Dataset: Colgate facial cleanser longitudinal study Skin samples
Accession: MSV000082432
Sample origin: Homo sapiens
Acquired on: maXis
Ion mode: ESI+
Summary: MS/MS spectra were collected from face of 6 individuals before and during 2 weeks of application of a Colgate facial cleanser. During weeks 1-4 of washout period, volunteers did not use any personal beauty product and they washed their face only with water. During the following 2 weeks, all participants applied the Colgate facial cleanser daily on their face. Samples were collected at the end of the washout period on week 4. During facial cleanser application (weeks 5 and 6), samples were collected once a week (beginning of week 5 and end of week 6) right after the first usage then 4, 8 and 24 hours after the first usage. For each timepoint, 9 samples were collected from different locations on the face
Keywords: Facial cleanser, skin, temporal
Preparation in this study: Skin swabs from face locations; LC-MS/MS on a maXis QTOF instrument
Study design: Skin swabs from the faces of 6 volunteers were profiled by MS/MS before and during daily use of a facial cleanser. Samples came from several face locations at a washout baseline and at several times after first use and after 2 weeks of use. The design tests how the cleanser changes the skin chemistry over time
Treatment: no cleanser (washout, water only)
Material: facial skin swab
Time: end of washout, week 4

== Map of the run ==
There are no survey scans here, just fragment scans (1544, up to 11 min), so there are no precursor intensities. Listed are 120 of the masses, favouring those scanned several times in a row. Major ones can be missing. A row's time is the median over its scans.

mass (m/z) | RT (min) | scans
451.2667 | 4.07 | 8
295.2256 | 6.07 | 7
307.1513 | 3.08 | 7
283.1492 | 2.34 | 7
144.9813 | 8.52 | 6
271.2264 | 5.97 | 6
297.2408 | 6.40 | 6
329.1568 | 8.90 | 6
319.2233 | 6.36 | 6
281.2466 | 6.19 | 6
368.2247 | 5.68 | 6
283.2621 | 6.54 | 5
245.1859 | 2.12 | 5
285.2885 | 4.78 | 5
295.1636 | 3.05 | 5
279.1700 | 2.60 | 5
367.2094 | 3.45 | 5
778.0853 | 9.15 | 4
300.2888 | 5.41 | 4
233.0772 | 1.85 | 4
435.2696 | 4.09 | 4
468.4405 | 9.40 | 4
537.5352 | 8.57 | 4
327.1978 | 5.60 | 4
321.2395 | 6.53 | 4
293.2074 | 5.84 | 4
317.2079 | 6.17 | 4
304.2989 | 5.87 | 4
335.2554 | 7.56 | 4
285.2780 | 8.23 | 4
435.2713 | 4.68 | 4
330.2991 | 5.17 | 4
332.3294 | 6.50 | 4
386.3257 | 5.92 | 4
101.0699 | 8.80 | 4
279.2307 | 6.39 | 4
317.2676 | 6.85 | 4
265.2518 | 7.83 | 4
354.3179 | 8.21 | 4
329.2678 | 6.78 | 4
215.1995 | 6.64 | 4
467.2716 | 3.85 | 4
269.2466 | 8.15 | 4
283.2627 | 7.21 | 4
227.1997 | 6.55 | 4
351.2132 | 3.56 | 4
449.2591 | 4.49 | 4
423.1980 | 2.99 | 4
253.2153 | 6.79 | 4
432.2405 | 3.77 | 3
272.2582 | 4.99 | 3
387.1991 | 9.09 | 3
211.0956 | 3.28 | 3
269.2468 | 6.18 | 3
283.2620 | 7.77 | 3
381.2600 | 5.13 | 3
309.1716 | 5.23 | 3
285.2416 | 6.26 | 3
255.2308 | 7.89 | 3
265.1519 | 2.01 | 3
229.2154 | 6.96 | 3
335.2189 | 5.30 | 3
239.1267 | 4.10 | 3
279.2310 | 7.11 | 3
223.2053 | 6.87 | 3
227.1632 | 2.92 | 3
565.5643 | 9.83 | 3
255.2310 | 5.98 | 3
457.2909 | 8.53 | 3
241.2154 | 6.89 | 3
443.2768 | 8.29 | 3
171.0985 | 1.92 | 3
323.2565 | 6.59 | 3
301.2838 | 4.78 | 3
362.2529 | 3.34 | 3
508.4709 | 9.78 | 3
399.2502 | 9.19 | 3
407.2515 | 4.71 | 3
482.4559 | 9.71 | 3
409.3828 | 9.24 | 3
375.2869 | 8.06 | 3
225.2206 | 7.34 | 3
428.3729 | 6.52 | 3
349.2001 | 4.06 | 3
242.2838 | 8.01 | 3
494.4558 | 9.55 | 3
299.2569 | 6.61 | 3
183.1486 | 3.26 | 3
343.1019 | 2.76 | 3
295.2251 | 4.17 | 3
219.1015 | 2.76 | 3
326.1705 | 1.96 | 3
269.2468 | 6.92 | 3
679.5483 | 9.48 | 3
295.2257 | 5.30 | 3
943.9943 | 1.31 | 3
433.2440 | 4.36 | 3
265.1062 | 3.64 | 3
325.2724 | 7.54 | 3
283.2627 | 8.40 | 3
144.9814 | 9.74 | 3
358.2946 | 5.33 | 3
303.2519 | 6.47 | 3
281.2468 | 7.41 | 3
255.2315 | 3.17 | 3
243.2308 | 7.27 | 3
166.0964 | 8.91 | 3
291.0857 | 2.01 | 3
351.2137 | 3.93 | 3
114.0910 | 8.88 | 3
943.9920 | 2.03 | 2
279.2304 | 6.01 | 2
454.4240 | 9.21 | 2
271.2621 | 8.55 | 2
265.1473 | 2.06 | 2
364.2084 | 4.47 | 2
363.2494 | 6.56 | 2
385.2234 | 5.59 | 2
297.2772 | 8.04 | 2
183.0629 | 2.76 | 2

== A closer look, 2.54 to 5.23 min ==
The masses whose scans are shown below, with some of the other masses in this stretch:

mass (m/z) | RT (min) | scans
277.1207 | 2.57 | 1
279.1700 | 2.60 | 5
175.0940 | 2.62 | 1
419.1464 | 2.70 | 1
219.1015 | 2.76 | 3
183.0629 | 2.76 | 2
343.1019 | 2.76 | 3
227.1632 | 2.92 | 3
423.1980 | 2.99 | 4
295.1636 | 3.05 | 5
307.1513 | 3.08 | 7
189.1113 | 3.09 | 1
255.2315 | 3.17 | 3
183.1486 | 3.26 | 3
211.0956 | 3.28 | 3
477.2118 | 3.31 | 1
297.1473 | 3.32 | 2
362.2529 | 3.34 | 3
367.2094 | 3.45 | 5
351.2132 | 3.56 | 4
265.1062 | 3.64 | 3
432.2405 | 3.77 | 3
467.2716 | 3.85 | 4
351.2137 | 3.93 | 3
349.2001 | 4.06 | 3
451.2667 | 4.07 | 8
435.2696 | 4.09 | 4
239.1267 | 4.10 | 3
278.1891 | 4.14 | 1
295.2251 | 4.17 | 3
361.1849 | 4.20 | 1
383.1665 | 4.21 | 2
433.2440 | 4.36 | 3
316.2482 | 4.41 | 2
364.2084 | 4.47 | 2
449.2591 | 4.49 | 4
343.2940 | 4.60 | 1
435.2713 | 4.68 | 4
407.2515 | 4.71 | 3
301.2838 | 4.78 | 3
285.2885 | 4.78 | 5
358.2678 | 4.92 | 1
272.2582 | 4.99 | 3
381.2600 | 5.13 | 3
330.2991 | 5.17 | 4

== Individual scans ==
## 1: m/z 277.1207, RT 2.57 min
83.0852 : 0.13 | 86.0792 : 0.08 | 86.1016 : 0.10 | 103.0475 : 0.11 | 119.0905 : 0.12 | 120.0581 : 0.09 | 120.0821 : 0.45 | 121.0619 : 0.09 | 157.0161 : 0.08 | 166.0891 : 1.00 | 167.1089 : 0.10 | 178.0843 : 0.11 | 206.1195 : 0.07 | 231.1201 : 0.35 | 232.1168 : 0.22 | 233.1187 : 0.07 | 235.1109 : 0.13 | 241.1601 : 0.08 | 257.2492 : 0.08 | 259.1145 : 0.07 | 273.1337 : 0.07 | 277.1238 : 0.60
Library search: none. Formula: undetermined. Mass differences fit C2H2O to 235.1109. Low-mass fragments fit 83.0852 C6H11+.

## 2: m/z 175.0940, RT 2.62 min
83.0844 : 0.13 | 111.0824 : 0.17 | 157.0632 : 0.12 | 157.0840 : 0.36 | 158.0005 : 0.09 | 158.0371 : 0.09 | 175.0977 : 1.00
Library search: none. Formula: undetermined. Mass differences fit H2O to 157.0840. Low-mass fragments fit 83.0844 C6H11+.

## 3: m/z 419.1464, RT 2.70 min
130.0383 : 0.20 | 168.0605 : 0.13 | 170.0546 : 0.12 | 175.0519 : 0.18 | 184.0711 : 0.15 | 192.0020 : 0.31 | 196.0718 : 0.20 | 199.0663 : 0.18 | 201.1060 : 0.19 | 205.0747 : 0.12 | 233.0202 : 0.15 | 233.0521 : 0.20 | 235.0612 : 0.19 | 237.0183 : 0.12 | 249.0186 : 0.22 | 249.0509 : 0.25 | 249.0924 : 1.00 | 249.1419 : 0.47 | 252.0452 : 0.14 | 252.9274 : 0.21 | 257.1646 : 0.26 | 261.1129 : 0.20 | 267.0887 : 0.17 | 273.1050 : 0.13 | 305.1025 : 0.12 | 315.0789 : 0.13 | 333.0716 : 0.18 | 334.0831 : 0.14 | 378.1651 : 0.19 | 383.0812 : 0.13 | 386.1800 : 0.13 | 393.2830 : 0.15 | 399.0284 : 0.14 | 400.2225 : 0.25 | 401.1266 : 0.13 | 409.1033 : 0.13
Best ion formula, uncertain: C23H24NaO6+.

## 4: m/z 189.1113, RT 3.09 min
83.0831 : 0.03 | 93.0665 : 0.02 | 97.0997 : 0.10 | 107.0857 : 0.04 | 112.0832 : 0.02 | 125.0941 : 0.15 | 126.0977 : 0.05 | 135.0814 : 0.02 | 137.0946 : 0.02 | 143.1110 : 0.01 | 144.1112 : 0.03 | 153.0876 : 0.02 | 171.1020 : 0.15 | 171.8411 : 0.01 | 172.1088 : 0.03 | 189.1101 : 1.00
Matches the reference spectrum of Azelaic acid. Formula C9H16O4, ion [M+H]+, structure O=C(O)CCCCCCCC(=O)O. Lipid shorthand: FA 9:1;O2.
Peak formulas, by exact mass:
97.0997: C7H13+ loss of C2H4O4
107.0857: C8H11+
135.0814: C9H11O+ loss of 3 H2O
171.1020: C9H15O3+ loss of H2O
189.1101: C9H17O4+ precursor

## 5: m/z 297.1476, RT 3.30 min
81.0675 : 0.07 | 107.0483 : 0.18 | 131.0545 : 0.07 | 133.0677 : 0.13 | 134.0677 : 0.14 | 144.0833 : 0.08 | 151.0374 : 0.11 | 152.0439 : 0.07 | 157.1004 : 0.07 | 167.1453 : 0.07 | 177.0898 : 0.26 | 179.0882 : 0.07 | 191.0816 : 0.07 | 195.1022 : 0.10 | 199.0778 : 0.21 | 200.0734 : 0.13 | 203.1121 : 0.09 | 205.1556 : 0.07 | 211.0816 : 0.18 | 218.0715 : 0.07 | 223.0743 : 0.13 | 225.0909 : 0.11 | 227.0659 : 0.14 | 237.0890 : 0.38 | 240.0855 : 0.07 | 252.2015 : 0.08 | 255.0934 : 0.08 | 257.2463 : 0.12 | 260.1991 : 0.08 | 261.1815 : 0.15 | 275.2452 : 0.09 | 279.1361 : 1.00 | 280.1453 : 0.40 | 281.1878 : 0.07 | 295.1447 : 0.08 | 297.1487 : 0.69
Ion formula C19H21O3+; adduct and structure open.
Structure candidates for C19H20O3 [M+H]+, most likely first:
Cryptotanshinone, CC1COC2=C1C(=O)C(=O)c1c2ccc2c1CCCC2(C)C 0.25
1-oxomiltirone, CC(C)C1=Cc2ccc3c(c2C(=O)C1=O)C(=O)CCC3(C)C 0.07
CC1CC2=C(O1)C(=O)c1c(ccc3c1CCCC3(C)C)C2=O 0.05
CC1CC2=C(O1)c1ccc3c(c1C(=O)C2=O)CCCC3(C)C 0.04
Sageone, CC1COC2=C1C(=O)c1ccc3c(c1C2=O)CCCC3(C)C 0.04
none of these 0.55
Peak formulas, by exact mass:
107.0483: C7H7O+
157.1004: C12H13+
177.0898: C11H13O2+
195.1022: C11H15O3+
223.0743: C15H11O2+ loss of C4H10O
225.0909: C15H13O2+ loss of C4H8O
237.0890: C16H13O2+ loss of C3H8O
279.1361: C19H19O2+ loss of H2O

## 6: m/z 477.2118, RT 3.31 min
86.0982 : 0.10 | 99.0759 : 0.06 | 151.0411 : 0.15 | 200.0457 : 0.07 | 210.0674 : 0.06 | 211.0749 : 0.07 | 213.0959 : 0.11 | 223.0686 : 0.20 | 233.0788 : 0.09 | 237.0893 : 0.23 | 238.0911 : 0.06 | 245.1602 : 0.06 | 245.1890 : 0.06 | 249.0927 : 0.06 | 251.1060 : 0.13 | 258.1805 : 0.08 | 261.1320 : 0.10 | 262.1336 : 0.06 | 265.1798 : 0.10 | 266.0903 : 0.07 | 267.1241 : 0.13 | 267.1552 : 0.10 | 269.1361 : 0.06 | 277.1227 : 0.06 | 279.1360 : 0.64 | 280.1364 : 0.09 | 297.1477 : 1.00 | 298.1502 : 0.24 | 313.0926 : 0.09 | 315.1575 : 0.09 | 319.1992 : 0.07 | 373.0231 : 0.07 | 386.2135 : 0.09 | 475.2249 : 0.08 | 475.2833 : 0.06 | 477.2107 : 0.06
Likely formula C25H32O9 ([M+H]+, ion C25H33O9+).
Peak formulas, by exact mass:
211.0749: C14H11O2+
213.0959: C7H17O7+
233.0788: C13H13O4+
237.0893: C16H13O2+
245.1890: C17H25O+
251.1060: C17H15O2+
261.1320: C12H21O6+
265.1798: C16H25O3+
267.1241: C14H19O5+
269.1361: C14H21O5+
279.1360: C19H19O2+
297.1477: C19H21O3+
313.0926: C14H17O8+
315.1575: C19H23O4+
477.2107: C25H33O9+ precursor

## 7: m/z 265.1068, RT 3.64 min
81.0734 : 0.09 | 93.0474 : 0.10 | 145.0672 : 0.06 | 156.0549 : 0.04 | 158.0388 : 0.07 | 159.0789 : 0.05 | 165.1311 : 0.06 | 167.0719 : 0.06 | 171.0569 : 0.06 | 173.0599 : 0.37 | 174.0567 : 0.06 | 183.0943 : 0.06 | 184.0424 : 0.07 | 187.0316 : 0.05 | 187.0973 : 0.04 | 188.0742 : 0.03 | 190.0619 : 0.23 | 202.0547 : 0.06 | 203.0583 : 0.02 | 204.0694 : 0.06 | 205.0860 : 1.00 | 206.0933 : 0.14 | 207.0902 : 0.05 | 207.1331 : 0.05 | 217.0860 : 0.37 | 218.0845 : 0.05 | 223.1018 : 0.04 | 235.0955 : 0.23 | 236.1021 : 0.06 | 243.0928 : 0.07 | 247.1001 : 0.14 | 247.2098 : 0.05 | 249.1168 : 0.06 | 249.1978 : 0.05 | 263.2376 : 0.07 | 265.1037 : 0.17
Ion formula C14H17O5+; adduct and structure open.
Peak formulas, by exact mass:
159.0789: C11H11O+
173.0599: C11H9O2+ loss of C3H8O3
205.0860: C12H13O3+ loss of C2H4O2
217.0860: C13H13O3+ loss of CH4O2
235.0955: C13H15O4+ loss of CH2O
265.1037: C14H17O5+ precursor

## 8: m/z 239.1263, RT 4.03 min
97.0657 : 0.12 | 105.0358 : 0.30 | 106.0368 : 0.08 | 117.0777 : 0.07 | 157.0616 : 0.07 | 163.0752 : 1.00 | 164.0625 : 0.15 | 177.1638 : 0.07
Likely formula C13H18O4 ([M+H]+, ion C13H19O4+). Likely class: Benzene and substituted derivatives.
Peak formulas, by exact mass:
97.0657: C6H9O+
163.0752: C10H11O2+ loss of C3H8O2

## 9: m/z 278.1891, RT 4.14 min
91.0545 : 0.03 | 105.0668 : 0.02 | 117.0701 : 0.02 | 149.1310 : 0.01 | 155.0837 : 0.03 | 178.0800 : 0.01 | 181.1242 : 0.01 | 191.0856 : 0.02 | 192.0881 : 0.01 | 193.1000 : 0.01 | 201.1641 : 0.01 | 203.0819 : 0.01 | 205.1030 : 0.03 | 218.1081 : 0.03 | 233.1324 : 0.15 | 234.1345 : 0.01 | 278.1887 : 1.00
Ion formula C20H24N+; adduct and structure open. Likely class: Dibenzocycloheptenes.
Peak formulas, by exact mass:
91.0545: C7H7+
117.0701: C9H9+
149.1310: C11H17+
191.0856: C15H11+ loss of C5H13N
193.1000: C15H13+ loss of C5H11N
201.1641: C15H21+ loss of C5H3N
233.1324: C18H17+ loss of C2H7N
278.1887: C20H24N+ precursor

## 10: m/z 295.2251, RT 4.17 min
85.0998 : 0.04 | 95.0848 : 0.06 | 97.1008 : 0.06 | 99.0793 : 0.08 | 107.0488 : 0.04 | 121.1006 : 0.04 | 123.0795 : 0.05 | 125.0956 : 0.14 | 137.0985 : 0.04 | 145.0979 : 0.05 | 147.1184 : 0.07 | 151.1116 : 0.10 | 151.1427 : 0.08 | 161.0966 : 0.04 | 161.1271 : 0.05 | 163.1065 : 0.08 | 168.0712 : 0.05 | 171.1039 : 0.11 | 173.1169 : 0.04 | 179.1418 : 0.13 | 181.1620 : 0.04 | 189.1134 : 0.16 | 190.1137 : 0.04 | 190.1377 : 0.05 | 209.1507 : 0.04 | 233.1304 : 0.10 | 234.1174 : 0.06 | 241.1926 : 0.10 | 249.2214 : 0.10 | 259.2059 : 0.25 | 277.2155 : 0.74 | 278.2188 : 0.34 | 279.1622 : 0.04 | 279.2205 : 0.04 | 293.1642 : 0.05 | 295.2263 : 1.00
Ion formula C18H31O3+; adduct and structure open.
Peak formulas, by exact mass:
85.0998: C6H13+
95.0848: C7H11+
97.1008: C7H13+
99.0793: C6H11O+
107.0488: C7H7O+
121.1006: C9H13+
123.0795: C8H11O+
125.0956: C8H13O+
151.1116: C10H15O+
161.0966: C11H13O+
173.1169: C9H17O3+
179.1418: C12H19O+
249.2214: C17H29O+ loss of CH2O2
259.2059: C18H27O+ loss of 2 H2O
277.2155: C18H29O2+ loss of H2O
295.2263: C18H31O3+ precursor

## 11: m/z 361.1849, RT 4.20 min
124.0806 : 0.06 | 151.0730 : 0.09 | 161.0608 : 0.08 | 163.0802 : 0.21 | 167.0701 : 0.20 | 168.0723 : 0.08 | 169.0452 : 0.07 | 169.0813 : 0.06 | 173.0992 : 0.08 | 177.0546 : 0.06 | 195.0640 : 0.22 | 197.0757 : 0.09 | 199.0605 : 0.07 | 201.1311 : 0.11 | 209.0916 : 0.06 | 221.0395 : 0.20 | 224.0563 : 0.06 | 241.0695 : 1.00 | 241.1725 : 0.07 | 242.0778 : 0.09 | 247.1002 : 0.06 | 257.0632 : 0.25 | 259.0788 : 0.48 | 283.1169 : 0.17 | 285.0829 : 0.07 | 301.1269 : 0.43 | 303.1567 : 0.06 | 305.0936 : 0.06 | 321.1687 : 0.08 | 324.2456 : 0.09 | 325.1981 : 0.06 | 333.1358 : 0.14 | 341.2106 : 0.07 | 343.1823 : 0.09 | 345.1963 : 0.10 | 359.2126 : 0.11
Best ion formula, uncertain: C18H25N4O4+. A better scan would help confirm this. Some main peaks are unassigned, so the spectrum may be mixed.

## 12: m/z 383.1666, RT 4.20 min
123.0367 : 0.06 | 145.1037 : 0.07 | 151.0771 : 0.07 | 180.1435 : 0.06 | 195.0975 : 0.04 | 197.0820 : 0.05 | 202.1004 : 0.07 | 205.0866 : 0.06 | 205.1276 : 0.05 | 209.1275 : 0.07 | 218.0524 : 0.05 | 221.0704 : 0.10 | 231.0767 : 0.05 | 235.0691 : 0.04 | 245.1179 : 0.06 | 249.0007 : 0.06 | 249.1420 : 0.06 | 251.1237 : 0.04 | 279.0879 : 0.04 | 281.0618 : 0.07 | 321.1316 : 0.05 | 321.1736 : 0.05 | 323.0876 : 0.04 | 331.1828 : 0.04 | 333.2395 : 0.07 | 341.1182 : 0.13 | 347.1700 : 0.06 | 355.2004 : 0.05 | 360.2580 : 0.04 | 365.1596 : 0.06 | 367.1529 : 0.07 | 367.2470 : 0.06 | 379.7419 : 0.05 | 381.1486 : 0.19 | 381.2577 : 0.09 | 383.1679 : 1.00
Best ion formula, uncertain: C18H24N4NaO4+. Another ion of the same compound would help confirm this.

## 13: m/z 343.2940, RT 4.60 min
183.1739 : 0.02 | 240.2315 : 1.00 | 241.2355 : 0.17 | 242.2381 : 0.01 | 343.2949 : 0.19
Ion formula C19H39N2O3+; adduct and structure open.
Peak formulas, by exact mass:
240.2315: C15H30NO+
343.2949: C19H39N2O3+ precursor

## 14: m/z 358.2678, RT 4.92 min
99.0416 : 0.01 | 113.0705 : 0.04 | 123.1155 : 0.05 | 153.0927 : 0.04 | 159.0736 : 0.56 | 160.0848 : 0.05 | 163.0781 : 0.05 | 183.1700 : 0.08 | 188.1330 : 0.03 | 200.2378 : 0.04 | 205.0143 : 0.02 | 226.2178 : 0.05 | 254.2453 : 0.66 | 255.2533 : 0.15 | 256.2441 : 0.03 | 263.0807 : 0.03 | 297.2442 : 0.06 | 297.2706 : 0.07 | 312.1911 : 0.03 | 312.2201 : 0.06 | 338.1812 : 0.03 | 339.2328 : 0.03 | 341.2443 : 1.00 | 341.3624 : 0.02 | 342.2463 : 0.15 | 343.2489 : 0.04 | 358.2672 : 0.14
Likely formula C18H35N3O4 ([M+H]+, ion C18H36N3O4+). Likely class: Carboxylic acids and derivatives.
Structure candidates for C18H35N3O4 [M+H]+, most likely first:
Citrulline-C12:0, CCCCCCCCCCCC(=O)NC(CCCNC(N)=O)C(=O)O (in silico) 0.12
none of these 0.88
Peak formulas, by exact mass:
123.1155: C9H15+
226.2178: C14H28NO+
254.2453: C16H32NO+
341.2443: C18H33N2O4+ loss of NH3
358.2672: C18H36N3O4+ precursor

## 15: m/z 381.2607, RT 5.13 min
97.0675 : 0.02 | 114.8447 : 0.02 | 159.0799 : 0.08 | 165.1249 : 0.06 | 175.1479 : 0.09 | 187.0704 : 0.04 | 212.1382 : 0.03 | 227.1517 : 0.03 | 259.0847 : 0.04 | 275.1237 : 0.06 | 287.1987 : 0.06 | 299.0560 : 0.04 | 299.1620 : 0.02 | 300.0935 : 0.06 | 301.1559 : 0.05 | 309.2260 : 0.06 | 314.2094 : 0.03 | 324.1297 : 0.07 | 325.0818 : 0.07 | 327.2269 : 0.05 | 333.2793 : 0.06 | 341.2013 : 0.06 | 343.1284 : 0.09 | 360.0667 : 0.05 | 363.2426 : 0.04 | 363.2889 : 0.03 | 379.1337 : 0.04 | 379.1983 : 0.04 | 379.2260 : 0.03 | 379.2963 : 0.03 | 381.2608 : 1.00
Best ion formula, uncertain: C22H37O5+. A better scan would help confirm this.

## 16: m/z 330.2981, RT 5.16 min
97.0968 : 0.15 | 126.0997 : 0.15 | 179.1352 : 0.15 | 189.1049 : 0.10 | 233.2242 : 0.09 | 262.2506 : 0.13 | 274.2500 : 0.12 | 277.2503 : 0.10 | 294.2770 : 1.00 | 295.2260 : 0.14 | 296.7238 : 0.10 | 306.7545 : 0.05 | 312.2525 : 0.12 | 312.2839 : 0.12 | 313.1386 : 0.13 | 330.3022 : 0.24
Best ion formula, uncertain: C19H40NO3+.
Structure candidates for C19H39NO3 [M+H]+, most likely first:
Penaresidin A, CCC(C)C(O)CCCCCCCCCCC1NC(CO)C1O 0.32
Penaresidin B, CC(C)CC(O)CCCCCCCCCCC1NC(CO)C1O 0.08
CCC(C)CC(O)CCCCCCCCCC1NC(CO)C1O 0.05
3,4-dihydroxy-N-pentadecylbutanamide, CCCCCCCCCCCCCCCNC(=O)CC(O)CO 0.04
CCCCCCCCCCCCCCC(O)CC(=O)NCCO (in silico) 0.03
none of these 0.48
Peak formulas, by exact mass:
233.2242: C17H29+
262.2506: C18H32N+
277.2503: C19H33O+ loss of 2 H2O + NH3
294.2770: C19H36NO+ loss of 2 H2O
330.3022: C19H40NO3+ precursor

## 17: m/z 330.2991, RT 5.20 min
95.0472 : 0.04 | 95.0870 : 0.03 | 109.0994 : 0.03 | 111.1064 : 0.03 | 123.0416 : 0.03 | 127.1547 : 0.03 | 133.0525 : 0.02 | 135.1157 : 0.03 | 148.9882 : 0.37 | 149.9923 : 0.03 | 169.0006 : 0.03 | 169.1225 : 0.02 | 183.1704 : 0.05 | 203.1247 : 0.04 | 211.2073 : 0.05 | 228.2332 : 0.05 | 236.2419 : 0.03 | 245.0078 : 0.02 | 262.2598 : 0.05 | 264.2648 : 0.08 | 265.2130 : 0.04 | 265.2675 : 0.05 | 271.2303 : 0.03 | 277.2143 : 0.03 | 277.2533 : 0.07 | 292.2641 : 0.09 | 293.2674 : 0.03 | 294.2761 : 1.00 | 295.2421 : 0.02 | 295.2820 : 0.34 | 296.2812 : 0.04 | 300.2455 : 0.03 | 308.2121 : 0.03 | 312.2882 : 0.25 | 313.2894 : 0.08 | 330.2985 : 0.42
Ion formula C19H40NO3+; adduct and structure open. A better scan would help confirm this.

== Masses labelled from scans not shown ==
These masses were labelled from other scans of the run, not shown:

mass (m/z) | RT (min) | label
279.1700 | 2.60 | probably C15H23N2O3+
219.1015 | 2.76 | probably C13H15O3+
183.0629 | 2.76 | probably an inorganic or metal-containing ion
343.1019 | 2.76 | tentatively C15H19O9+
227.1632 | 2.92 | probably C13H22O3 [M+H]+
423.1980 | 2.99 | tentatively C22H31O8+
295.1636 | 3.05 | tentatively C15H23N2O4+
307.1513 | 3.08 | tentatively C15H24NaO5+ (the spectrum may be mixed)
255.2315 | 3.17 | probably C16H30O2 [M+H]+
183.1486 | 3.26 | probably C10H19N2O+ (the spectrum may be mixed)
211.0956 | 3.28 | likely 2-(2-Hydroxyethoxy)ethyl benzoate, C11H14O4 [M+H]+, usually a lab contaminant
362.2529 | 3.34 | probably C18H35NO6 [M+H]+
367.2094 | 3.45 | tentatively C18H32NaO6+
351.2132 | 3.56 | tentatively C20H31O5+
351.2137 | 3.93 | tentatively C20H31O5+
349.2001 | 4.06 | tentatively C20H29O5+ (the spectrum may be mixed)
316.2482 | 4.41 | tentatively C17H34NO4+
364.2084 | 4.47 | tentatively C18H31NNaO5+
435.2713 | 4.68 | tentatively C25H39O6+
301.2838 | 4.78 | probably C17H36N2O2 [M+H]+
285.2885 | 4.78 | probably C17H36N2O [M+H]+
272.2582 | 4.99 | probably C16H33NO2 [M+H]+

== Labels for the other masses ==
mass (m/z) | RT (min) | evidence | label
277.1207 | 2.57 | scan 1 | unknown
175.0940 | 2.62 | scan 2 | unknown
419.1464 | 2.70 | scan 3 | tentatively C23H24NaO6+
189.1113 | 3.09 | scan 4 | putatively Azelaic acid, C9H16O4 [M+H]+
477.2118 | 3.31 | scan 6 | probably C25H32O9 [M+H]+
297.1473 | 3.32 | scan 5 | C19H21O3+
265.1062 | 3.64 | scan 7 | C14H17O5+
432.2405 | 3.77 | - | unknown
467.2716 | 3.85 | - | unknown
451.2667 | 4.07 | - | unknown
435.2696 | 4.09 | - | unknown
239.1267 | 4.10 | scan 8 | probably C13H18O4 [M+H]+
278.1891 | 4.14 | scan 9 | C20H24N+
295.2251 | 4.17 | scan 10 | C18H31O3+
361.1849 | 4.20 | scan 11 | tentatively C18H25N4O4+ (the spectrum may be mixed)
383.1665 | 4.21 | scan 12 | tentatively C18H24N4NaO4+
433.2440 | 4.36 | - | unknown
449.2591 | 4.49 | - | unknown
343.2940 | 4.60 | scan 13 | C19H39N2O3+
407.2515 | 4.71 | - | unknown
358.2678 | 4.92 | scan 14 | probably C18H35N3O4 [M+H]+
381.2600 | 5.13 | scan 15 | tentatively C22H37O5+
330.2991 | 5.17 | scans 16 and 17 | tentatively C19H40NO3+